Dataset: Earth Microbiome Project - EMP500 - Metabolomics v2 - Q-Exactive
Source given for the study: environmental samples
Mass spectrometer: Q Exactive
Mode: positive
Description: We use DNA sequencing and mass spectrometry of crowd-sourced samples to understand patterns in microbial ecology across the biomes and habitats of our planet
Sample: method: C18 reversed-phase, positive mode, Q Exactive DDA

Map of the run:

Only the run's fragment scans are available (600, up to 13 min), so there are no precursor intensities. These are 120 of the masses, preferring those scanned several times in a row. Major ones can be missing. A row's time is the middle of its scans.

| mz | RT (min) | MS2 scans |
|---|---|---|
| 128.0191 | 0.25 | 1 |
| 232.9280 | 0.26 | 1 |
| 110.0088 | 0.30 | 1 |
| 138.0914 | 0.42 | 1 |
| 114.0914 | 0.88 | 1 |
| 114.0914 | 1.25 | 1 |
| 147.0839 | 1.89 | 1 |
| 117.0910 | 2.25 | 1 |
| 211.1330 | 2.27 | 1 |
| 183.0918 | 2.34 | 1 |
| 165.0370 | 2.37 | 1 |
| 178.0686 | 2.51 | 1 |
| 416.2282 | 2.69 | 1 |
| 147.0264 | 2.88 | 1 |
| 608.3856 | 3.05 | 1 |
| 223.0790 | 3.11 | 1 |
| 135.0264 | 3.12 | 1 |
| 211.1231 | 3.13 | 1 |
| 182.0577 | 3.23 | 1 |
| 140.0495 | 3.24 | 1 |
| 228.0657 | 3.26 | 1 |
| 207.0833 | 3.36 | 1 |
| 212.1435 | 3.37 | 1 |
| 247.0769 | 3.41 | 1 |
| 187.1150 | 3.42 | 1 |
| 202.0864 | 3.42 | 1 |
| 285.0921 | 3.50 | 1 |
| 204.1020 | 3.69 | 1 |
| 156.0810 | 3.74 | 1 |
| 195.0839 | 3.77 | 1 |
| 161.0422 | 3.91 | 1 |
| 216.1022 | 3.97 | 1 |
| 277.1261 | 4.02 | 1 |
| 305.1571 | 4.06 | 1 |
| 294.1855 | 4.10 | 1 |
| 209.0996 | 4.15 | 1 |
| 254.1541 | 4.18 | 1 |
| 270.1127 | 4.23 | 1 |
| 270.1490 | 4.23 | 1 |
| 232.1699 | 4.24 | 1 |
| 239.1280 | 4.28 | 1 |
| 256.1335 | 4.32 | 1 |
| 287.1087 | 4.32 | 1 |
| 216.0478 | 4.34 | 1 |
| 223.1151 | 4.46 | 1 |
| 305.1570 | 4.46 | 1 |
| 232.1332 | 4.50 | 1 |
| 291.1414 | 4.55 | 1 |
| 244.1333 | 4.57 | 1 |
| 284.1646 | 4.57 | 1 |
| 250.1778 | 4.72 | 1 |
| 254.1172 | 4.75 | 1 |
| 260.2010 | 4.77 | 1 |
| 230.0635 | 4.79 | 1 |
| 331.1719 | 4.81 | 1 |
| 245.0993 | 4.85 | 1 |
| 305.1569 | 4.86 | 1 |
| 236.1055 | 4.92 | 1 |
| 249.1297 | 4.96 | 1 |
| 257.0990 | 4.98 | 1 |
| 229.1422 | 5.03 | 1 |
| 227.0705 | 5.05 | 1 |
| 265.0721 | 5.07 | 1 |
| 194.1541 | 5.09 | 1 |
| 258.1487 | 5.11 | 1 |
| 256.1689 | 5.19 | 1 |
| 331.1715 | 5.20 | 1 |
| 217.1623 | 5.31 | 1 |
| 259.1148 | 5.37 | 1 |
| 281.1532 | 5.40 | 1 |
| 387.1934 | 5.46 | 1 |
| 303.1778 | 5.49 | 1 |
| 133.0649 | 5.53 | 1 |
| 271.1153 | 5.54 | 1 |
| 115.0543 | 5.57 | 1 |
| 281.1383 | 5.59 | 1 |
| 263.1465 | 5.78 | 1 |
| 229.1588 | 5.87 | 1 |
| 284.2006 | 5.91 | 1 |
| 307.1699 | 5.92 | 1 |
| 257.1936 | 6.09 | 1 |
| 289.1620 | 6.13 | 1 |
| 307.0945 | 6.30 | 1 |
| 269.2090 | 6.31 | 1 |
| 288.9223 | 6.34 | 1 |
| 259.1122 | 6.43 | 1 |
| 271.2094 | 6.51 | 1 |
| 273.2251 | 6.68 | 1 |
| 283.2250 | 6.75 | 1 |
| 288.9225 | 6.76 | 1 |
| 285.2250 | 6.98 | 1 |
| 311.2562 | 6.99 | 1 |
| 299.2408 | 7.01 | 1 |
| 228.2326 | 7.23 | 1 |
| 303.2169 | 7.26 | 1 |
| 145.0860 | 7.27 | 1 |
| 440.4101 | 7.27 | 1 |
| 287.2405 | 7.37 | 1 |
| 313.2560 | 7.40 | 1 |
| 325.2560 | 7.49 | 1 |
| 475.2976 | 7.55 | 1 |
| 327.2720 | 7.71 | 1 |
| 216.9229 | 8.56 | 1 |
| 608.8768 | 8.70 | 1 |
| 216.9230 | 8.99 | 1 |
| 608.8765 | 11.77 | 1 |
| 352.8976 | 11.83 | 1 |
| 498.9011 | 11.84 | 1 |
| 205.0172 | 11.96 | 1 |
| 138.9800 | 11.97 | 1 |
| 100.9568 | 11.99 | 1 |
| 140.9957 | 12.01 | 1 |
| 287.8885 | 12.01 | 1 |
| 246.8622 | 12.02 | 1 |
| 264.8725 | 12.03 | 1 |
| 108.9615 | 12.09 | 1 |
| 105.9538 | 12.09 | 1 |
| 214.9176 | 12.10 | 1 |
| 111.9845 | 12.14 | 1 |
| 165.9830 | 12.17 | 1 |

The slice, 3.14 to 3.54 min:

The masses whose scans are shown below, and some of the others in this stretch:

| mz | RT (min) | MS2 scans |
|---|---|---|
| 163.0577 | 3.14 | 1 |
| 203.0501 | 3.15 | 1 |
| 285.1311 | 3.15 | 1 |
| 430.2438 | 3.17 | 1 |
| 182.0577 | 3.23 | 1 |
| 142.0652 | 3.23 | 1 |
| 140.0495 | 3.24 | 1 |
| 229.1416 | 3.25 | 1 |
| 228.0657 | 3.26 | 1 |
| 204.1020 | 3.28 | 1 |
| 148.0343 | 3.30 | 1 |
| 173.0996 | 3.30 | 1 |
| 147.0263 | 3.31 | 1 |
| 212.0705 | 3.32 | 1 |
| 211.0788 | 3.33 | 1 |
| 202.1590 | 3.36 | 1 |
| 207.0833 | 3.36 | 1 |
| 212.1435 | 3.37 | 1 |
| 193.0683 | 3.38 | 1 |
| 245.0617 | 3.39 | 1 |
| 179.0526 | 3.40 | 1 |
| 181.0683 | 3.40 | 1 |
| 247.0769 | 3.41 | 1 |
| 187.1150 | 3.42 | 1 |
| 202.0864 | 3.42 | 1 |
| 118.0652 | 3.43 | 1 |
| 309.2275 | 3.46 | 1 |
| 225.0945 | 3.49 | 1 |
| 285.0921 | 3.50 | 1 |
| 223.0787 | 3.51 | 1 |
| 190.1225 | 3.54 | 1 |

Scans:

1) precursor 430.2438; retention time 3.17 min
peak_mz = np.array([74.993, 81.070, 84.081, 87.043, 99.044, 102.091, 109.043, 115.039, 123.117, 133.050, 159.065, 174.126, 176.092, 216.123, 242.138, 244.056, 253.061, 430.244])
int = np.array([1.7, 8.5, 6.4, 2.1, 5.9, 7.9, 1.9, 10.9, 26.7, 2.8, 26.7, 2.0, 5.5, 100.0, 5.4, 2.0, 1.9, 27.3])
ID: The ion is C21H36NO8+.
Peak assignments: 81.070 C6H9+ | 84.081 C5H10N+ | 99.044 C5H7O2+ | 102.091 C5H12NO+ | 115.039 C5H7O3+ | 123.117 C9H15+ | 159.065 C7H11O4+ | 176.092 C7H14NO4+ | 216.123 C10H18NO4+ | 242.138 C12H20NO4+ | 430.244 precursor

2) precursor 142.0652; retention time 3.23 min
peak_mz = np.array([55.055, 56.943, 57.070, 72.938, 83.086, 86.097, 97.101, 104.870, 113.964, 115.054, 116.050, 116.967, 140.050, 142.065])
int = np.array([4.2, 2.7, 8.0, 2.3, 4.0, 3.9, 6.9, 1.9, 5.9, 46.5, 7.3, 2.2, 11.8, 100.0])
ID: Ion C10H8N+, likely [M+H]+ of C10H7N; structure open.
Peak assignments: 115.054 C9H7+ | 116.050 C8H6N+ | 142.065 precursor

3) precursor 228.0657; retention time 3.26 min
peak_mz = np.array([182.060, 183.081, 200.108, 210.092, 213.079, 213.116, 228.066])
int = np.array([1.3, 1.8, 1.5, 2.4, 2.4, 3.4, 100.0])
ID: Best ion formula, uncertain: C13H10NO3+. May be an in-source fragment.

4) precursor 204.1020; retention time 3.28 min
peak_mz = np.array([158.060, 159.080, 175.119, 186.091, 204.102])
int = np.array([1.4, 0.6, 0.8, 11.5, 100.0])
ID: Ion C12H14NO2+, likely [M+H]+ of C12H13NO2; structure open.
Candidates for C12H13NO2 [M+H]+, with the chance of each: Indole-3-butyric acid, O=C(O)CCCc1c[nH]c2ccccc12 34% | something else 66%
Peak assignments: 158.060 C10H8NO+ | 159.080 C11H11O+ | 186.091 C12H12NO+ | 204.102 precursor

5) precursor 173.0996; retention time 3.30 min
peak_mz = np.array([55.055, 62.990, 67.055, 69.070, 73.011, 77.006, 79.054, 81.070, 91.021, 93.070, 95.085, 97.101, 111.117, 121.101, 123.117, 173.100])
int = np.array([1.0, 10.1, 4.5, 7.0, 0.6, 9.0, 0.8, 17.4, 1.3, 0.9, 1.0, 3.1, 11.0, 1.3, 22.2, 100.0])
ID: The ion is C9H17OS+.
Peak assignments: 55.055 C4H7+ | 62.990 CH3OS+ | 67.055 C5H7+ | 69.070 C5H9+ | 77.006 C2H5OS+ | 81.070 C6H9+ | 91.021 C3H7OS+ | 93.070 C7H9+ | 95.085 C7H11+ | 97.101 C7H13+ | 111.117 C8H15+ | 121.101 C9H13+ | 123.117 C9H15+ | 173.100 precursor

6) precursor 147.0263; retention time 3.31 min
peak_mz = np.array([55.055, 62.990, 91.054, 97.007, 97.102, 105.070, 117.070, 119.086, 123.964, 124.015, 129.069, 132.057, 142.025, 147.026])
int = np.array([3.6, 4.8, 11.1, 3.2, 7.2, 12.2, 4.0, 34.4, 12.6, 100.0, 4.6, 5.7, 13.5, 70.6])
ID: The ion is C9H7S+. May be an in-source fragment.

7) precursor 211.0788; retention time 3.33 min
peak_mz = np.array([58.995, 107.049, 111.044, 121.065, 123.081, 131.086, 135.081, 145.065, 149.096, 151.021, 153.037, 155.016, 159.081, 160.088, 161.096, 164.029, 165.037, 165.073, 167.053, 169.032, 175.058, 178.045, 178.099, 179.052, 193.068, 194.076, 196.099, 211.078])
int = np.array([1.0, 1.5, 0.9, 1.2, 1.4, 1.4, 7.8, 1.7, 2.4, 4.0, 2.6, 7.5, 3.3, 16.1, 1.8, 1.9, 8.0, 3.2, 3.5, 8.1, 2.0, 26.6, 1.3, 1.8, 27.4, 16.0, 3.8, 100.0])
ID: The ion is C11H15O2S+.
Peak assignments: 107.049 C7H7O+ | 121.065 C8H9O+ | 123.081 C8H11O+ | 131.086 C10H11+ | 135.081 C9H11O+ | 145.065 C10H9O+ | 149.096 C10H13O+ | 151.021 C8H7OS+ | 153.037 C8H9OS+ | 155.016 C7H7O2S+ | 159.081 C11H11O+ | 160.088 C11H12O+• | 161.096 C11H13O+ | 165.037 C9H9OS+ | 165.073 C10H13S+ | 167.053 C9H11OS+ | 169.032 C8H9O2S+ | 175.058 C11H11S+ | 178.045 C10H10OS+• | 179.052 C10H11OS+ | 193.068 C11H13OS+ | 194.076 C11H14OS+• | 211.078 precursor

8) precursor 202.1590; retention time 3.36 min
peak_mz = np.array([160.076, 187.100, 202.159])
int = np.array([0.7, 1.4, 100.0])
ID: Best ion formula, uncertain: C14H20N+. This ion alone may not settle the call.

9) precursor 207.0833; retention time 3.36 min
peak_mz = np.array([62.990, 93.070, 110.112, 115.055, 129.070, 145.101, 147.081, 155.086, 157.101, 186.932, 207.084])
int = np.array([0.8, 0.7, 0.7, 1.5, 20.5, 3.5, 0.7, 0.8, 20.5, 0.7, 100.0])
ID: Fragments with one fitting formula: 157.101 C12H13+, 145.101 C11H13+, 129.070 C10H9+, 115.055 C9H7+.

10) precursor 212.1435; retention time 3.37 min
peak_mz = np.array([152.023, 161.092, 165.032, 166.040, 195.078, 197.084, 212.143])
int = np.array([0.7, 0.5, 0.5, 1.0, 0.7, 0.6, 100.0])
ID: The ion is C15H18N+. This scan alone may not settle the call.

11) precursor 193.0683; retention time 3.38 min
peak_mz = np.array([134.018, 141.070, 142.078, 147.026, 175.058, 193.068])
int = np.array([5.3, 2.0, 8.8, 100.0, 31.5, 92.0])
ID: The ion is C11H13OS+.
Peak assignments: 147.026 C9H7S+ | 175.058 C11H11S+ | 193.068 precursor

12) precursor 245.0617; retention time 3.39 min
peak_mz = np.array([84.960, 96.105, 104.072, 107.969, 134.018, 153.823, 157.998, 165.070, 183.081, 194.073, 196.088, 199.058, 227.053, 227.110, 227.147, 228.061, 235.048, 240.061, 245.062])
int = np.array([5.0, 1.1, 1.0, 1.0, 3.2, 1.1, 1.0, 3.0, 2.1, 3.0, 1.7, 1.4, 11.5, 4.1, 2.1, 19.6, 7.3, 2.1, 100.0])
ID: Best ion formula, uncertain: C12H14NaO2S+. This ion alone may not settle the call.

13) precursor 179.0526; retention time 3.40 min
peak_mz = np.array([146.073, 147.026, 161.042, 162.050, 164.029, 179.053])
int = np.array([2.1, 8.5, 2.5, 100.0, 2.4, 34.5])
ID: Ion C10H11OS+, likely [M+H]+ of C10H10OS; structure open.
Peak assignments: 147.026 C9H7S+ | 162.050 C10H10S+• | 179.053 precursor

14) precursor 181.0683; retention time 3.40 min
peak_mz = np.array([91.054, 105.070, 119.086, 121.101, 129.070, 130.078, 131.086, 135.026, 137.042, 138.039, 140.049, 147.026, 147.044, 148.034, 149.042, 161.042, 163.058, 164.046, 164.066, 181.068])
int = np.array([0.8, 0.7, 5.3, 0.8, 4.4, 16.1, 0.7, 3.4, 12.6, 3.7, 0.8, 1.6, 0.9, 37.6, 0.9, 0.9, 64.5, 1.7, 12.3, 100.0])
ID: The ion is C10H13OS+.
Peak assignments: 119.086 C9H11+ | 129.070 C10H9+ | 130.078 C10H10+• | 135.026 C8H7S+ | 137.042 C8H9S+ | 148.034 C9H8S+• | 163.058 C10H11S+ | 164.066 C10H12S+• | 181.068 precursor

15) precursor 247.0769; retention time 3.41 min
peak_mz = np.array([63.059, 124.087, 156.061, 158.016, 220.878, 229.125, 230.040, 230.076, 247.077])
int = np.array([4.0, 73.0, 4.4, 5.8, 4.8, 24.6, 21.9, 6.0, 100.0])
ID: Best ion formula, uncertain: C12H16NaO2S+. This ion alone may not settle the call.

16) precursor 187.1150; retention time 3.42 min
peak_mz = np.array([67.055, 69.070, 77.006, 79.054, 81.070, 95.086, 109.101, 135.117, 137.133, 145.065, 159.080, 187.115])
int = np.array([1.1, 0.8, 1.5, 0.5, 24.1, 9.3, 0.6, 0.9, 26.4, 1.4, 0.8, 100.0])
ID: Ion C10H19OS+, likely [M+H]+ of C10H18OS; structure open.
Candidates for C10H18OS [M+H]+, with the chance of each: 1,7,7-trimethyl-2-sulfanyloxybicyclo[2.2.1]heptane, CC1(C)C2CCC1(C)C(OS)C2 9% | 2-hydroxysulfanyl-1,7,7-trimethylbicyclo[2.2.1]heptane, CC1(C)C2CCC1(C)C(SO)C2 9% | something else 82%
Peak assignments: 67.055 C5H7+ | 77.006 C2H5OS+ | 81.070 C6H9+ | 95.086 C7H11+ | 137.133 C10H17+ | 187.115 precursor

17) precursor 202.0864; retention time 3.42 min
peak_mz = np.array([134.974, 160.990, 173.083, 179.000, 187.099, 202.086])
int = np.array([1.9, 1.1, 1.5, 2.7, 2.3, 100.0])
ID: Best ion formula, uncertain: C12H12NO2+. This ion alone may not settle the call.

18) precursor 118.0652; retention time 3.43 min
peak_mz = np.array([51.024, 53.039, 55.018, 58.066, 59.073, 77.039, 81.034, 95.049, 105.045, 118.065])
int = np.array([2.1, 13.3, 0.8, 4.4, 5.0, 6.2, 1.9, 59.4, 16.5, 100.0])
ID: Best ion formula, uncertain: C8H8N+.

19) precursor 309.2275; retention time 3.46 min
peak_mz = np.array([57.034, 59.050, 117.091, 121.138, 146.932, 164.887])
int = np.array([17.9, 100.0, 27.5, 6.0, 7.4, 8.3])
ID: Ion C15H33O6+, likely [M+H]+ of C15H32O6; structure open. Likely class: Organooxygen compounds.
Candidates for C15H32O6 [M+H]+, with the chance of each: PPG (5), CC(O)COC(C)COC(C)COC(C)COC(C)CO 28% | CC(O)COCC(C)OC(C)COCC(C)OC(C)CO 8% | CC(O)COC(C)COCC(C)OCC(C)OCC(C)O 4% | OCCCOCCCOCCCOCCCOCCCO 3% | something else 57%
Peak assignments: 57.034 C3H5O+ | 59.050 C3H7O+ | 117.091 C6H13O2+

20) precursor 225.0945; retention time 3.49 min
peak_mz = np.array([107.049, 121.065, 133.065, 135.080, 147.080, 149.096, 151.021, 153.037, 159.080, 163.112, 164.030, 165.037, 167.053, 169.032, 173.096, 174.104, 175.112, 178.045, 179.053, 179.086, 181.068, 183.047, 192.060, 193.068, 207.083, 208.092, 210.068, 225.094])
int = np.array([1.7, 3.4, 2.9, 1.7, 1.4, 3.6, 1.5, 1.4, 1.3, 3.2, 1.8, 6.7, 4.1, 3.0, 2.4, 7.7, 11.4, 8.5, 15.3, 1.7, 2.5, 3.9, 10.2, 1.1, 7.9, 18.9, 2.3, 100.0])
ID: The ion is C12H17O2S+.
Peak assignments: 107.049 C7H7O+ | 121.065 C8H9O+ | 133.065 C9H9O+ | 135.080 C9H11O+ | 147.080 C10H11O+ | 149.096 C10H13O+ | 151.021 C8H7OS+ | 153.037 C8H9OS+ | 159.080 C11H11O+ | 163.112 C11H15O+ | 165.037 C9H9OS+ | 167.053 C9H11OS+ | 169.032 C8H9O2S+ | 173.096 C12H13O+ | 174.104 C12H14O+• | 175.112 C12H15O+ | 178.045 C10H10OS+• | 179.053 C10H11OS+ | 181.068 C10H13OS+ | 183.047 C9H11O2S+ | 192.060 C11H12OS+• | 193.068 C11H13OS+ | 207.083 C12H15OS+ | 208.092 C12H16OS+• | 225.094 precursor

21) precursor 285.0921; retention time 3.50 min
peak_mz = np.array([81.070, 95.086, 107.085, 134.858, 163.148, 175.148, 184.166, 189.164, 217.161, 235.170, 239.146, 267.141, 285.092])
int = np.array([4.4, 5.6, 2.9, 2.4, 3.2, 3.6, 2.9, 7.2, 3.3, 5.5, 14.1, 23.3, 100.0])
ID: Best ion formula, uncertain: C15H18NaO2S+. This ion alone may not settle the call.

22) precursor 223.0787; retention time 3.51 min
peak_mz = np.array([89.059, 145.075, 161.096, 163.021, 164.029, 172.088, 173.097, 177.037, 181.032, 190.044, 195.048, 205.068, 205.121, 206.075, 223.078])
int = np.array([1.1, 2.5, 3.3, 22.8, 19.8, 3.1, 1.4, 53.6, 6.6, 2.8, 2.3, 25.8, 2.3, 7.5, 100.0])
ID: The ion is C12H15O2S+.
Peak assignments: 161.096 C11H13O+ | 163.021 C9H7OS+ | 164.029 C9H8OS+• | 177.037 C10H9OS+ | 181.032 C9H9O2S+ | 195.048 C10H11O2S+ | 205.068 C12H13OS+ | 223.078 precursor

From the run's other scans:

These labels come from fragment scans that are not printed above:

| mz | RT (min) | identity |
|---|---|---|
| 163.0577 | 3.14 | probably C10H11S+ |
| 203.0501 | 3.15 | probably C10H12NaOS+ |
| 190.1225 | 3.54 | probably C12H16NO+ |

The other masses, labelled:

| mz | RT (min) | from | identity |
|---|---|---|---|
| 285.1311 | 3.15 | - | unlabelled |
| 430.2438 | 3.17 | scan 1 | C21H36NO8+ |
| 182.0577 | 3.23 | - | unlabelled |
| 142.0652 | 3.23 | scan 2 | probably C10H7N [M+H]+ |
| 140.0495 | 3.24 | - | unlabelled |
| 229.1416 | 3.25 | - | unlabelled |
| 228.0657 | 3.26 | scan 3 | tentatively C13H10NO3+ |
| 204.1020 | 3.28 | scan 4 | probably C12H13NO2 [M+H]+ |
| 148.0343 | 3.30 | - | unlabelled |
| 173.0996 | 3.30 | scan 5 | C9H17OS+ |
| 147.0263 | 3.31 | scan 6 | probably C9H7S+ |
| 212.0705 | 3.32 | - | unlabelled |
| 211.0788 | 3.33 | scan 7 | C11H15O2S+ |
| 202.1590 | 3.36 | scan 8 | tentatively C14H20N+ |
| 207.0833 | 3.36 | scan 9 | unlabelled |
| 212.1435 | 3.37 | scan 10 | probably C15H18N+ |
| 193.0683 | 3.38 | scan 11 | C11H13OS+ |
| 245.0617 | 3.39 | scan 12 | tentatively C12H14NaO2S+ |
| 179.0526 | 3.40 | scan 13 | probably C10H10OS [M+H]+ |
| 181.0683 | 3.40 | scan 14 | C10H13OS+ |
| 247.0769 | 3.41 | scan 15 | tentatively C12H16NaO2S+ |
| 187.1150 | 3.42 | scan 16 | probably C10H18OS [M+H]+ |
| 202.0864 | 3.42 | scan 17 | tentatively C12H12NO2+ |
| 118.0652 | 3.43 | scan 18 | tentatively C8H8N+ |
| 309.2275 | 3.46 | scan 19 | probably C15H32O6 [M+H]+ |
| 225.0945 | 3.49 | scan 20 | C12H17O2S+ |
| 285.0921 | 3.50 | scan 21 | tentatively C15H18NaO2S+ |
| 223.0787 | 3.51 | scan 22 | C12H15O2S+ |